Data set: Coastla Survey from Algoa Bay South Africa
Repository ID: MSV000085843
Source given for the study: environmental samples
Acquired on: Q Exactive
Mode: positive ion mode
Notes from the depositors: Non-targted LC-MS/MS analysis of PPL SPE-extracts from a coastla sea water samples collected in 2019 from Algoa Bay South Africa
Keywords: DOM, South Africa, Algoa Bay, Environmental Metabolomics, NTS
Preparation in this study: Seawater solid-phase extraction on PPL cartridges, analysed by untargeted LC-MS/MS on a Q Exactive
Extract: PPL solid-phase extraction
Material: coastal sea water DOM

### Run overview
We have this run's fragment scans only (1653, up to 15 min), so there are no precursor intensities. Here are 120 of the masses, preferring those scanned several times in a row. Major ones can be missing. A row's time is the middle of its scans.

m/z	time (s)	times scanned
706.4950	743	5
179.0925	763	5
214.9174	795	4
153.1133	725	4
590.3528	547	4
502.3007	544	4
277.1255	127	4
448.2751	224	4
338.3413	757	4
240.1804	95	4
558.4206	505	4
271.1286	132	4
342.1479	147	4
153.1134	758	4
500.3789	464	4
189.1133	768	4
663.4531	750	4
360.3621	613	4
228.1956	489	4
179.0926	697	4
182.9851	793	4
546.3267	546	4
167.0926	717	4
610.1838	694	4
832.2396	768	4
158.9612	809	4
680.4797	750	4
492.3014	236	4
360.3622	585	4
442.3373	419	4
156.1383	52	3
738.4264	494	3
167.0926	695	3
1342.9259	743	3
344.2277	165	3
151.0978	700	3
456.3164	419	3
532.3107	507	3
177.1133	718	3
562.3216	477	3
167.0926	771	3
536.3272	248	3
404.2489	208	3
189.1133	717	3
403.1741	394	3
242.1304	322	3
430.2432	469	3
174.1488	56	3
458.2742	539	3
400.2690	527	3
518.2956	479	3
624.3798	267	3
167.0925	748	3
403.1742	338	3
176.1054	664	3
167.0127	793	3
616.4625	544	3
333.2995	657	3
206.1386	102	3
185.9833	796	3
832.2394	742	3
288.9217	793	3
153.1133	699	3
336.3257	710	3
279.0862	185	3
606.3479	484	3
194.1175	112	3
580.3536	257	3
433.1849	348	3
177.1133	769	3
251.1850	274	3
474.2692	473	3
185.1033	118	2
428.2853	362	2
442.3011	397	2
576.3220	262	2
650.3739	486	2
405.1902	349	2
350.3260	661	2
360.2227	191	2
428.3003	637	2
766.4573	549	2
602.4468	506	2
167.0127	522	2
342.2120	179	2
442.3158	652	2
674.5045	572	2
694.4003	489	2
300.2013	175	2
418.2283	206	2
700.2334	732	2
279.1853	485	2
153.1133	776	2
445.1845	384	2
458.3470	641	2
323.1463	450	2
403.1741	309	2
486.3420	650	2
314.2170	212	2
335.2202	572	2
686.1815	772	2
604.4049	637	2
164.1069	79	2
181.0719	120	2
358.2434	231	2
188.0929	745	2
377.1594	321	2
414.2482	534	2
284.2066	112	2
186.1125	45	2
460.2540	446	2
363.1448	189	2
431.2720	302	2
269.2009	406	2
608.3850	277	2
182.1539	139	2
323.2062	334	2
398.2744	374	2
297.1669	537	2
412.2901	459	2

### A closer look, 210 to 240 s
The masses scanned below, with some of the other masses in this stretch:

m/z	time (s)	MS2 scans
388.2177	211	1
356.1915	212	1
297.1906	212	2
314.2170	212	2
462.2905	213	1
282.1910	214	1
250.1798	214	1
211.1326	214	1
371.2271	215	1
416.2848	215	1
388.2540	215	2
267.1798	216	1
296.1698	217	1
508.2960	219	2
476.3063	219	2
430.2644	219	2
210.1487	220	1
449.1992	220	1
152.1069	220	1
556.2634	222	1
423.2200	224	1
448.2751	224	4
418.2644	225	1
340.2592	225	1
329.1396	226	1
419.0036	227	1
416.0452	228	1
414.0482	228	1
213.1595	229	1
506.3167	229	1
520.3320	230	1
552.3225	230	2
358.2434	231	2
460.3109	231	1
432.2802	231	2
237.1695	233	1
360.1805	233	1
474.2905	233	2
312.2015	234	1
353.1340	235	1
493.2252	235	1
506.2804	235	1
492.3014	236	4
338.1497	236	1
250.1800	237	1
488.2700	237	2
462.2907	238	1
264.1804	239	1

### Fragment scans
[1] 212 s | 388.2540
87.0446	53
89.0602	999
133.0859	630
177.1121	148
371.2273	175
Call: [M+NH4]+ of C16H34O9: Octaethylene glycol, OCCOCCOCCOCCOCCOCCOCCOCCO.
Peaks: m/z 371.2273 C16H35O9+ | m/z 177.1121 C8H17O4+ | m/z 133.0859 C6H13O3+ | m/z 89.0602 C4H9O2+ | m/z 87.0446 C4H7O2+
Candidates for C16H34O9 [M+NH4]+, with the chance of each: Octaethylene glycol, OCCOCCOCCOCCOCCOCCOCCOCCO, p=0.91 | none of these, p=0.09

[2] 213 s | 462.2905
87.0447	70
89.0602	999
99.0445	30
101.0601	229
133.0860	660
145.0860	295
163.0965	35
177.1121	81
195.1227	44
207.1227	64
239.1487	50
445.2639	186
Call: Level 3: related to the [M+NH4]+ ion of undecaethylene glycol, OCCOCCOCCOCCOCCOCCOCCOCCOCCOCCOCCO, with -C3H6O (-58.0419 Da). 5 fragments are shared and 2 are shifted. Ion C19H44NO11+, neutral C19H40O11. The formula is firmer than the structure.
Peaks: m/z 177.1121 C8H17O4+ | m/z 163.0965 C7H15O4+ | m/z 133.0860 C6H13O3+ | m/z 89.0602 C4H9O2+ | m/z 87.0447 C4H7O2+

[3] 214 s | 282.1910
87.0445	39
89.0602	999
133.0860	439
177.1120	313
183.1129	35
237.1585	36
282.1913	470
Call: Likely 18-Crown-6, C1COCCOCCOCCOCCOCCO1 (C12H24O6, [M+NH4]+). Likely class: Organooxygen compounds.
Peaks: m/z 282.1913 C12H28NO6+ precursor | m/z 177.1120 C8H17O4+ | m/z 133.0860 C6H13O3+ | m/z 89.0602 C4H9O2+
Candidates for C12H24O6 [M+NH4]+, with the chance of each: 18-Crown-6, C1COCCOCCOCCOCCOCCO1, p=0.79 | none of these, p=0.21

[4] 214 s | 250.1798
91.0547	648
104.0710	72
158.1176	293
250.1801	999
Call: Likely formula C15H24NO2 ([M]+, ion C15H24NO2+).
Peaks: m/z 250.1801 C15H24NO2+ precursor | m/z 158.1176 C8H16NO2+ | m/z 104.0710 C4H10NO2+ | m/z 91.0547 C7H7+
Candidates, with the chance of each: C[N+](C)(CCCCCC(=O)O)Cc1ccccc1 as [M]+ (in silico), p=0.21 | 8-(benzylamino)octanoic acid, O=C(O)CCCCCCCNCc1ccccc1 as [M+H]+, p=0.03 | none of these, p=0.76

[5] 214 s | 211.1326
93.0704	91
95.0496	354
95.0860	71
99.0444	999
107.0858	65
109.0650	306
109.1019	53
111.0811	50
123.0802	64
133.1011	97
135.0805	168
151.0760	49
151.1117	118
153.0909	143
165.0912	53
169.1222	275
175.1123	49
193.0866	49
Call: Ion formula C12H19O3+; adduct and structure open.
Peaks: m/z 175.1123 C12H15O+ | m/z 169.1222 C10H17O2+ | m/z 165.0912 C10H13O2+ | m/z 153.0909 C9H13O2+ | m/z 151.1117 C10H15O+ | m/z 151.0760 C9H11O2+ | m/z 135.0805 C9H11O+ | m/z 133.1011 C10H13+ | m/z 123.0802 C8H11O+ | m/z 111.0811 C7H11O+ | m/z 109.1019 C8H13+ | m/z 109.0650 C7H9O+ | m/z 107.0858 C8H11+ | m/z 99.0444 C5H7O2+ | m/z 95.0860 C7H11+ | m/z 95.0496 C6H7O+ | m/z 93.0704 C7H9+

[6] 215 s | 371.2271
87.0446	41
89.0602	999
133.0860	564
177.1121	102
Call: Comes out with scan 1, and together they fit one molecule, C16H34O9, as [M+NH4]+ there and [M+H]+ here. That would make the ion C16H35O9+.
Peaks: m/z 177.1121 C8H17O4+ | m/z 133.0860 C6H13O3+ | m/z 89.0602 C4H9O2+ | m/z 87.0446 C4H7O2+

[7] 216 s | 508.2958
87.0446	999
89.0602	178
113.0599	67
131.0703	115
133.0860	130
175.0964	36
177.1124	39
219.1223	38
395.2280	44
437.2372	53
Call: Small ions: 133.0860 C6H13O3+, 131.0703 C6H11O3+, 113.0599 C6H9O2+, 89.0602 C4H9O2+, 87.0446 C4H7O2+.

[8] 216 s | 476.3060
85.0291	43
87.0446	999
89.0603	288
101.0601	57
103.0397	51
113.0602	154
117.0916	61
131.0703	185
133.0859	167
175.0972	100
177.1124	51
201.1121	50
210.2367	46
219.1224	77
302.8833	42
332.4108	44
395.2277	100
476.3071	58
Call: [M+NH4]+ of C20H42O11; a weak lead is decaethylene glycol, OCCOCCOCCOCCOCCOCCOCCOCCOCCOCCO or something close to it.
Peaks: m/z 476.3071 C20H46NO11+ precursor | m/z 395.2277 C18H35O9+ | m/z 219.1224 C10H19O5+ | m/z 201.1121 C10H17O4+ | m/z 177.1124 C8H17O4+ | m/z 175.0972 C8H15O4+ | m/z 133.0859 C6H13O3+ | m/z 131.0703 C6H11O3+ | m/z 117.0916 C6H13O2+ | m/z 113.0602 C6H9O2+ | m/z 103.0397 C4H7O3+ | m/z 101.0601 C5H9O2+ | m/z 89.0603 C4H9O2+ | m/z 87.0446 C4H7O2+ | m/z 85.0291 C4H5O2+
Candidates for C20H42O11 [M+NH4]+, with the chance of each: decaethylene glycol, OCCOCCOCCOCCOCCOCCOCCOCCOCCOCCO, p=0.36 | COC(COCCOCCOCCOCCOCCOCCOCCOCCO)OC, p=0.03 | none of these, p=0.61

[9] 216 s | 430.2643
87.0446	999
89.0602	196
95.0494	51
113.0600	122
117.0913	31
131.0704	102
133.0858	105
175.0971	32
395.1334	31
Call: Likely formula C18H36O10 ([M+NH4]+, ion C18H40NO10+).
Peaks: m/z 133.0858 C6H13O3+ | m/z 131.0704 C6H11O3+ | m/z 113.0600 C6H9O2+ | m/z 95.0494 C6H7O+ | m/z 89.0602 C4H9O2+ | m/z 87.0446 C4H7O2+
Candidates for C18H36O10 [M+NH4]+, with the chance of each: CC(=O)OCCOCCOCCOCCOCCOCCOCCOCCO (in silico), p=0.19 | OCCOCCOCCOC=COCCOCCOCCOCCOCCO, p=0.04 | none of these, p=0.77

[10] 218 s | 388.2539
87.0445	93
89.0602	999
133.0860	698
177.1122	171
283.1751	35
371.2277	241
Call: [M+NH4]+ of C16H34O9: Octaethylene glycol, OCCOCCOCCOCCOCCOCCOCCOCCO.
Peaks: m/z 371.2277 C16H35O9+ | m/z 177.1122 C8H17O4+ | m/z 133.0860 C6H13O3+ | m/z 89.0602 C4H9O2+ | m/z 87.0445 C4H7O2+
Candidates for C16H34O9 [M+NH4]+, with the chance of each: Octaethylene glycol, OCCOCCOCCOCCOCCOCCOCCOCCO, p=0.91 | none of these, p=0.09

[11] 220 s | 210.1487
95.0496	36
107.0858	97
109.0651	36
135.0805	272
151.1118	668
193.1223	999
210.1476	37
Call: Ion formula C12H20NO2+; adduct and structure open.
Peaks: m/z 210.1476 C12H20NO2+ precursor | m/z 193.1223 C12H17O2+ | m/z 151.1118 C10H15O+ | m/z 135.0805 C9H11O+ | m/z 107.0858 C8H11+

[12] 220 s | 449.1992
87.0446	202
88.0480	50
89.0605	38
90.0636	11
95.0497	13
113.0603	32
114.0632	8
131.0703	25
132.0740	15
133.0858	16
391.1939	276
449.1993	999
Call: Best ion formula, uncertain: C18H34NaO11+.
Peaks: m/z 449.1993 C18H34NaO11+ precursor | m/z 391.1939 C16H32NaO9+ | m/z 133.0858 C6H13O3+ | m/z 131.0703 C6H11O3+ | m/z 113.0603 C6H9O2+ | m/z 95.0497 C6H7O+ | m/z 89.0605 C4H9O2+ | m/z 87.0446 C4H7O2+
Candidates for C18H34O11 [M+Na]+, with the chance of each: CC(=O)OCCOCCOCCOCCOCCOCCOCCOCC(=O)O, p=0.52 | none of these, p=0.48

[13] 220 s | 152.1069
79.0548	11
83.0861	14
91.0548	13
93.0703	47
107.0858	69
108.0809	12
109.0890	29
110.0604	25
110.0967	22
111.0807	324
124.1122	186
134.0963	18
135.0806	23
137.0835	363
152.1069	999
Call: Ion formula C9H14NO+; adduct and structure open.
Peaks: m/z 152.1069 C9H14NO+ precursor | m/z 137.0835 C8H11NO+• | m/z 135.0806 C9H11O+ | m/z 134.0963 C9H12N+ | m/z 124.1122 C8H14N+ | m/z 111.0807 C7H11O+ | m/z 110.0967 C7H12N+ | m/z 110.0604 C6H8NO+ | m/z 107.0858 C8H11+ | m/z 93.0703 C7H9+

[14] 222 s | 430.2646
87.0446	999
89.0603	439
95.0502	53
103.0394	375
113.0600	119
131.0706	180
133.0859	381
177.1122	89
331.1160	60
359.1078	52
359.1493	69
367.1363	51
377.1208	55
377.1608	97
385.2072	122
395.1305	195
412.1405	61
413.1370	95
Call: Likely formula C18H36O10 ([M+NH4]+, ion C18H40NO10+).
Peaks: m/z 385.2072 C16H33O10+ | m/z 177.1122 C8H17O4+ | m/z 133.0859 C6H13O3+ | m/z 131.0706 C6H11O3+ | m/z 113.0600 C6H9O2+ | m/z 103.0394 C4H7O3+ | m/z 95.0502 C6H7O+ | m/z 89.0603 C4H9O2+ | m/z 87.0446 C4H7O2+

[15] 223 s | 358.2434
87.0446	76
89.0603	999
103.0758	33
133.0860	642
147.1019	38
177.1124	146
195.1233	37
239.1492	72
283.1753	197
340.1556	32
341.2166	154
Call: Likely formula C15H32O8 ([M+NH4]+, ion C15H36NO8+).
Peaks: m/z 283.1753 C12H27O7+ | m/z 239.1492 C10H23O6+ | m/z 177.1124 C8H17O4+ | m/z 133.0860 C6H13O3+ | m/z 89.0603 C4H9O2+ | m/z 87.0446 C4H7O2+

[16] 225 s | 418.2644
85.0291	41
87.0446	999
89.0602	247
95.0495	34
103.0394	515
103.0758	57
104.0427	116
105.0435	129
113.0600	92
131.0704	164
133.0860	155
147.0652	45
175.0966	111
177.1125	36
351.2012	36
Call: [M+NH4]+ of C17H36O10; a weak lead is COC(O)COCCOCCOCCOCCOCCOCCOCCO or something close to it.
Peaks: m/z 175.0966 C8H15O4+ | m/z 147.0652 C6H11O4+ | m/z 133.0860 C6H13O3+ | m/z 131.0704 C6H11O3+ | m/z 113.0600 C6H9O2+ | m/z 103.0758 C5H11O2+ | m/z 103.0394 C4H7O3+ | m/z 89.0602 C4H9O2+ | m/z 87.0446 C4H7O2+ | m/z 85.0291 C4H5O2+
Candidates for C17H36O10 [M+NH4]+, with the chance of each: COC(O)COCCOCCOCCOCCOCCOCCOCCO, p=0.27 | none of these, p=0.73

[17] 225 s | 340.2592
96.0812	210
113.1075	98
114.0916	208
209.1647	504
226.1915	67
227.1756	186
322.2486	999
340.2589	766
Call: Likely O=C1CCCCCNC(=O)CCCCCNC(=O)CCCCCN1 (C18H33N3O3, [M+H]+). Likely class: Lactams.
Peaks: m/z 340.2589 C18H34N3O3+ precursor | m/z 322.2486 C18H32N3O2+ | m/z 227.1756 C12H23N2O2+ | m/z 226.1915 C12H24N3O+ | m/z 209.1647 C12H21N2O+ | m/z 114.0916 C6H12NO+ | m/z 113.1075 C6H13N2+ | m/z 96.0812 C6H10N+
Candidates for C18H33N3O3 [M+H]+, with the chance of each: O=C1CCCCCNC(=O)CCCCCNC(=O)CCCCCN1, p=0.75 | none of these, p=0.25

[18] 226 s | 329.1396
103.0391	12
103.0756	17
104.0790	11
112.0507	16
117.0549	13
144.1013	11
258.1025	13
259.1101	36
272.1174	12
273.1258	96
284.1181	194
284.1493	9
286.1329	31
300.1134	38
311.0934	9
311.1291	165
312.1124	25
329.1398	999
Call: Likely formula C20H16N4O ([M+H]+, ion C20H17N4O+).
Peaks: m/z 329.1398 C20H17N4O+ precursor | m/z 311.1291 C20H15N4+ | m/z 300.1134 C19H14N3O+ | m/z 284.1181 C19H14N3+ | m/z 273.1258 C18H15N3+• | m/z 259.1101 C17H13N3+• | m/z 258.1025 C17H12N3+ | m/z 112.0507 C4H6N3O+
Candidates for C20H16N4O [M+H]+, with the chance of each: O=C1NCCCc2[nH]c3c(ccc4cnc(-c5cccnc5)cc43)c21, p=0.06 | O=C1NCCc2c(-c3[nH]c4cccc5c4c3CN5)[nH]c3cccc1c23 (in silico), p=0.05 | Cn1ncc2c1CCc1c-2c2c(c3c1[nH]c1ccccc13)CNC2=O, p=0.04 | none of these, p=0.85

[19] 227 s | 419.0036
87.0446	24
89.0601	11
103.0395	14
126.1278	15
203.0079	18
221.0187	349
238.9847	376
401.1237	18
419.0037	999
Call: Likely Sucralose, OCC1OC(OC2(CCl)OC(CCl)C(O)C2O)C(O)C(O)C1Cl or a close isomer (C12H19Cl3O8, [M+Na]+). Likely class: Organooxygen compounds.
Peaks: m/z 419.0037 C12H19Cl3NaO8+ precursor | m/z 238.9847 C6H10Cl2NaO4+ | m/z 221.0187 C6H11ClNaO5+ | m/z 203.0079 C6H9ClNaO4+ | m/z 87.0446 C4H7O2+

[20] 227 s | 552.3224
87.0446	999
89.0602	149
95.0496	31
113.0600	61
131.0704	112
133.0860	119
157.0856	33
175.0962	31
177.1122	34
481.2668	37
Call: Small ions: 133.0860 C6H13O3+, 131.0704 C6H11O3+, 113.0600 C6H9O2+, 89.0602 C4H9O2+, 87.0446 C4H7O2+.

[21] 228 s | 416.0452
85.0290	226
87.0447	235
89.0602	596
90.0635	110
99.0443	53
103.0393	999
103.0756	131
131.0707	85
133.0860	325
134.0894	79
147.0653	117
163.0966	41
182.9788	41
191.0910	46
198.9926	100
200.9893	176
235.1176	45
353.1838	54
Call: [M+NH4]+ of C12H19Cl3O8; a weak lead is Sucralose, OCC1OC(OC2(CCl)OC(CCl)C(O)C2O)C(O)C(O)C1Cl or something close to it. What was isolated is the M+2 isotope of that ion.

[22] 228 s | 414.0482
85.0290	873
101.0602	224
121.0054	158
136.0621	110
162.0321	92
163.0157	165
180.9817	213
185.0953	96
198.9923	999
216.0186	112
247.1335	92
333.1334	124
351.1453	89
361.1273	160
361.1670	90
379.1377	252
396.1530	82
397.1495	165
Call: Comes out with scan 19, and together they fit one molecule, C12H19Cl3O8, as [M+Na]+ there and [M+NH4]+ here. Likely Sucralose, OCC1OC(OC2(CCl)OC(CCl)C(O)C2O)C(O)C(O)C1Cl or a close isomer (C12H19Cl3O8, [M+NH4]+).
Peaks: m/z 216.0186 C6H12Cl2NO3+ | m/z 198.9923 C6H9Cl2O3+ | m/z 180.9817 C6H7Cl2O2+ | m/z 163.0157 C6H8ClO3+ | m/z 162.0321 C6H9ClNO2+ | m/z 121.0054 C4H6ClO2+ | m/z 101.0602 C5H9O2+ | m/z 85.0290 C4H5O2+
Candidates for C12H19Cl3O8 [M+NH4]+, with the chance of each: Sucralose, OCC1OC(OC2(CCl)OC(CCl)C(O)C2O)C(O)C(O)C1Cl, p=0.25 | OCC1OC(CCl)(OC2OC(CCl)C(Cl)C(O)C2O)C(O)C1O, p=0.22 | OC1C(CCl)OC(OC2(CCl)OC(CCl)C(O)C2O)C(O)C1O, p=0.15 | OCC1(OC2OC(CCl)C(Cl)C(O)C2O)OC(CCl)C(O)C1O, p=0.10 | OCC1OC(OC2(CCl)OC(CO)C(Cl)C2O)C(O)C(O)C1Cl, p=0.06 | none of these, p=0.22

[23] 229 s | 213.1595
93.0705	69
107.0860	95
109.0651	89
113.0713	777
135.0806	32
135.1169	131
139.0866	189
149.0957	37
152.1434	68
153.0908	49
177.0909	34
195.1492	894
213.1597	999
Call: Likely formula C11H20N2O2 ([M+H]+, ion C11H21N2O2+).
Peaks: m/z 213.1597 C11H21N2O2+ precursor | m/z 195.1492 C11H19N2O+ | m/z 153.0908 C9H13O2+ | m/z 152.1434 C10H18N+ | m/z 149.0957 C10H13O+ | m/z 139.0866 C7H11N2O+ | m/z 135.1169 C10H15+ | m/z 113.0713 C5H9N2O+ | m/z 109.0651 C7H9O+ | m/z 107.0860 C8H11+ | m/z 93.0705 C7H9+
Candidates for C11H20N2O2 [M+H]+, with the chance of each: 4-methyl-5-(6-oxoheptyl)imidazolidin-2-one, CC(=O)CCCCCC1NC(=O)NC1C, p=0.33 | none of these, p=0.67

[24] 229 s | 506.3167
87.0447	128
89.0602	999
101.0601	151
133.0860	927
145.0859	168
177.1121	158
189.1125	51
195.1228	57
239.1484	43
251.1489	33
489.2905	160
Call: Likely formula C21H44O12 ([M+NH4]+, ion C21H48NO12+).
Peaks: m/z 489.2905 C21H45O12+ | m/z 195.1228 C8H19O5+ | m/z 189.1125 C9H17O4+ | m/z 177.1121 C8H17O4+ | m/z 145.0859 C7H13O3+ | m/z 133.0860 C6H13O3+ | m/z 101.0601 C5H9O2+ | m/z 89.0602 C4H9O2+ | m/z 87.0447 C4H7O2+
Candidates for C21H44O12 [M+NH4]+, with the chance of each: OCCOCCOCCOCCOCCOCC(O)COCCOCCOCCOCCO (in silico), p=0.06 | OCCOCCOCCOCCOCCOCCOCC(O)COCCOCCOCCO (in silico), p=0.06 | none of these, p=0.88

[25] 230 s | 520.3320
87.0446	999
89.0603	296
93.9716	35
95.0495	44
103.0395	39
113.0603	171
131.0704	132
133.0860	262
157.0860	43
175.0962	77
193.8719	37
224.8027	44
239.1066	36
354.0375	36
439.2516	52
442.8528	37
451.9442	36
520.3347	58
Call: [M+NH4]+ of C22H46O12; a weak lead is undecaethylene glycol, OCCOCCOCCOCCOCCOCCOCCOCCOCCOCCOCCO or something close to it.
Peaks: m/z 520.3347 C22H50NO12+ precursor | m/z 175.0962 C8H15O4+ | m/z 157.0860 C8H13O3+ | m/z 133.0860 C6H13O3+ | m/z 131.0704 C6H11O3+ | m/z 113.0603 C6H9O2+ | m/z 95.0495 C6H7O+ | m/z 89.0603 C4H9O2+ | m/z 87.0446 C4H7O2+
Candidates for C22H46O12 [M+NH4]+, with the chance of each: undecaethylene glycol, OCCOCCOCCOCCOCCOCCOCCOCCOCCOCCOCCO, p=0.35 | none of these, p=0.65

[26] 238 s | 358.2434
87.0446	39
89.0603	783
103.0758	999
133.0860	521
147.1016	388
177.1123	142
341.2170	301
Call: Likely COCCOCCOCCOCCOCCOCCOCCO (C15H32O8, [M+NH4]+). Likely class: Organooxygen compounds.
Peaks: m/z 341.2170 C15H33O8+ | m/z 177.1123 C8H17O4+ | m/z 147.1016 C7H15O3+ | m/z 133.0860 C6H13O3+ | m/z 103.0758 C5H11O2+ | m/z 89.0603 C4H9O2+
Candidates for C15H32O8 [M+NH4]+, with the chance of each: COCCOCCOCCOCCOCCOCCOCCO, p=0.76 | none of these, p=0.24

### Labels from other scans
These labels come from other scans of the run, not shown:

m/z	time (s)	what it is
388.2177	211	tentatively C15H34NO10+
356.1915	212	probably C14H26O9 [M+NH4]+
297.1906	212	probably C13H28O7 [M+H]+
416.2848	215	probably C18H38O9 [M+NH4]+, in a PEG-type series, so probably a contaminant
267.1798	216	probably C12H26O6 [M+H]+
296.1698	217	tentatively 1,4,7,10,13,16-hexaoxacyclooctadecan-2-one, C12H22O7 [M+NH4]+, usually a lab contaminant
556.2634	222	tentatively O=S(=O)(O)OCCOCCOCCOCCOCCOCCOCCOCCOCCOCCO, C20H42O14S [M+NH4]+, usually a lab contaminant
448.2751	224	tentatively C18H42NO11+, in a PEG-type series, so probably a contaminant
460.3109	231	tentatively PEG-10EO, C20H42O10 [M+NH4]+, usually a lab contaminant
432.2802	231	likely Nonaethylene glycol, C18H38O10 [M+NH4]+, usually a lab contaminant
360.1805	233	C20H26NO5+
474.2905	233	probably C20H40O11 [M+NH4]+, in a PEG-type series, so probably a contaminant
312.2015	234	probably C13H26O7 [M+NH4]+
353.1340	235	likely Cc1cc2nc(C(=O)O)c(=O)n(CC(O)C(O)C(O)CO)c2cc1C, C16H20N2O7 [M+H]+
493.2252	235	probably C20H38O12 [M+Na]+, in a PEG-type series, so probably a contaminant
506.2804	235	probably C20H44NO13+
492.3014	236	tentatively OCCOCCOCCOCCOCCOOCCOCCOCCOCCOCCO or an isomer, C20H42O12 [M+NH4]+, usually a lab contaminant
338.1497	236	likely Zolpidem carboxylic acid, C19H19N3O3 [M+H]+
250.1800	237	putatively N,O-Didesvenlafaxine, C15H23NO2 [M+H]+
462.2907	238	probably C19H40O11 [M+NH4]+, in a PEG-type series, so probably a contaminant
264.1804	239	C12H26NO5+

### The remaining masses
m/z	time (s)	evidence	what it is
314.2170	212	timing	probably [M+NH4]+ of the molecule that gives 297.1906 (C13H28O7)
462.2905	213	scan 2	probably C19H40O11 [M+NH4]+, in a PEG-type series, so probably a contaminant
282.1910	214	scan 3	likely 18-Crown-6, C12H24O6 [M+NH4]+, usually a lab contaminant
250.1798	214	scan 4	probably C15H24NO2 [M]+
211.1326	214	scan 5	C12H19O3+
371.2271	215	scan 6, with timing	probably [M+H]+ of the molecule that gives 388.2540 (Octaethylene glycol), usually a lab contaminant
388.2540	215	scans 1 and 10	Octaethylene glycol, C16H34O9 [M+NH4]+, usually a lab contaminant
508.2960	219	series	probably an ethoxylated polymer, in a series with steps of C2H4O
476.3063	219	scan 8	tentatively decaethylene glycol or an isomer, C20H42O11 [M+NH4]+, usually a lab contaminant
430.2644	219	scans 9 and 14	probably C18H36O10 [M+NH4]+, in a PEG-type series, so probably a contaminant
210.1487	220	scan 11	C12H20NO2+
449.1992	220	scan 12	tentatively C18H34NaO11+, in a PEG-type series, so probably a contaminant
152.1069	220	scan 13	C9H14NO+
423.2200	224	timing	probably [M+Na]+ of the molecule that gives 418.2644 (tentatively COC(O)COCCOCCOCCOCCOCCOCCOCCO or an isomer), usually a lab contaminant
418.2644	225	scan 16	tentatively COC(O)COCCOCCOCCOCCOCCOCCOCCO or an isomer, C17H36O10 [M+NH4]+, usually a lab contaminant
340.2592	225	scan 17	likely O=C1CCCCCNC(=O)CCCCCNC(=O)CCCCCN1, C18H33N3O3 [M+H]+, usually a lab contaminant
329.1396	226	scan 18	probably C20H16N4O [M+H]+
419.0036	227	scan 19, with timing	probably [M+Na]+ of the molecule that gives 414.0482 (likely Sucralose or an isomer)
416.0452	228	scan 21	perhaps an isotope peak of C12H23Cl3NO8+
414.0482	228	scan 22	likely Sucralose or an isomer, C12H19Cl3O8 [M+NH4]+
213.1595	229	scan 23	probably C11H20N2O2 [M+H]+
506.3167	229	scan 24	probably C21H44O12 [M+NH4]+, in a PEG-type series, so probably a contaminant
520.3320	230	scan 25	tentatively undecaethylene glycol or an isomer, C22H46O12 [M+NH4]+, usually a lab contaminant
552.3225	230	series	probably an ethoxylated polymer, in a series with steps of C2H4O
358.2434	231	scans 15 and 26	likely COCCOCCOCCOCCOCCOCCOCCO, C15H32O8 [M+NH4]+, usually a lab contaminant
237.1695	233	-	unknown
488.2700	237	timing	probably [M+NH4]+ of the molecule that gives 493.2252 (C20H38O12), in a PEG-type series, so probably a contaminant

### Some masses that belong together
- At 212 s, 2 masses probably come from one molecule, C13H28O7: 297.1906 [M+H]+ and 314.2170 [M+NH4]+.
- At 215 s, 2 masses probably come from one molecule, Octaethylene glycol (C16H34O9), usually a lab contaminant: 388.2540 [M+NH4]+ and 371.2271 [M+H]+.
- At 225 s, 2 masses probably come from one molecule, tentatively COC(O)COCCOCCOCCOCCOCCOCCOCCO or an isomer (C17H36O10), usually a lab contaminant: 418.2644 [M+NH4]+ and 423.2200 [M+Na]+.
- At 228 s, 2 masses probably come from one molecule, likely Sucralose or an isomer (C12H19Cl3O8): 414.0482 [M+NH4]+ and 419.0036 [M+Na]+.
- At 235 s, 2 masses probably come from one molecule, C20H38O12, in a PEG-type series, so probably a contaminant: 493.2252 [M+Na]+ and 488.2700 [M+NH4]+.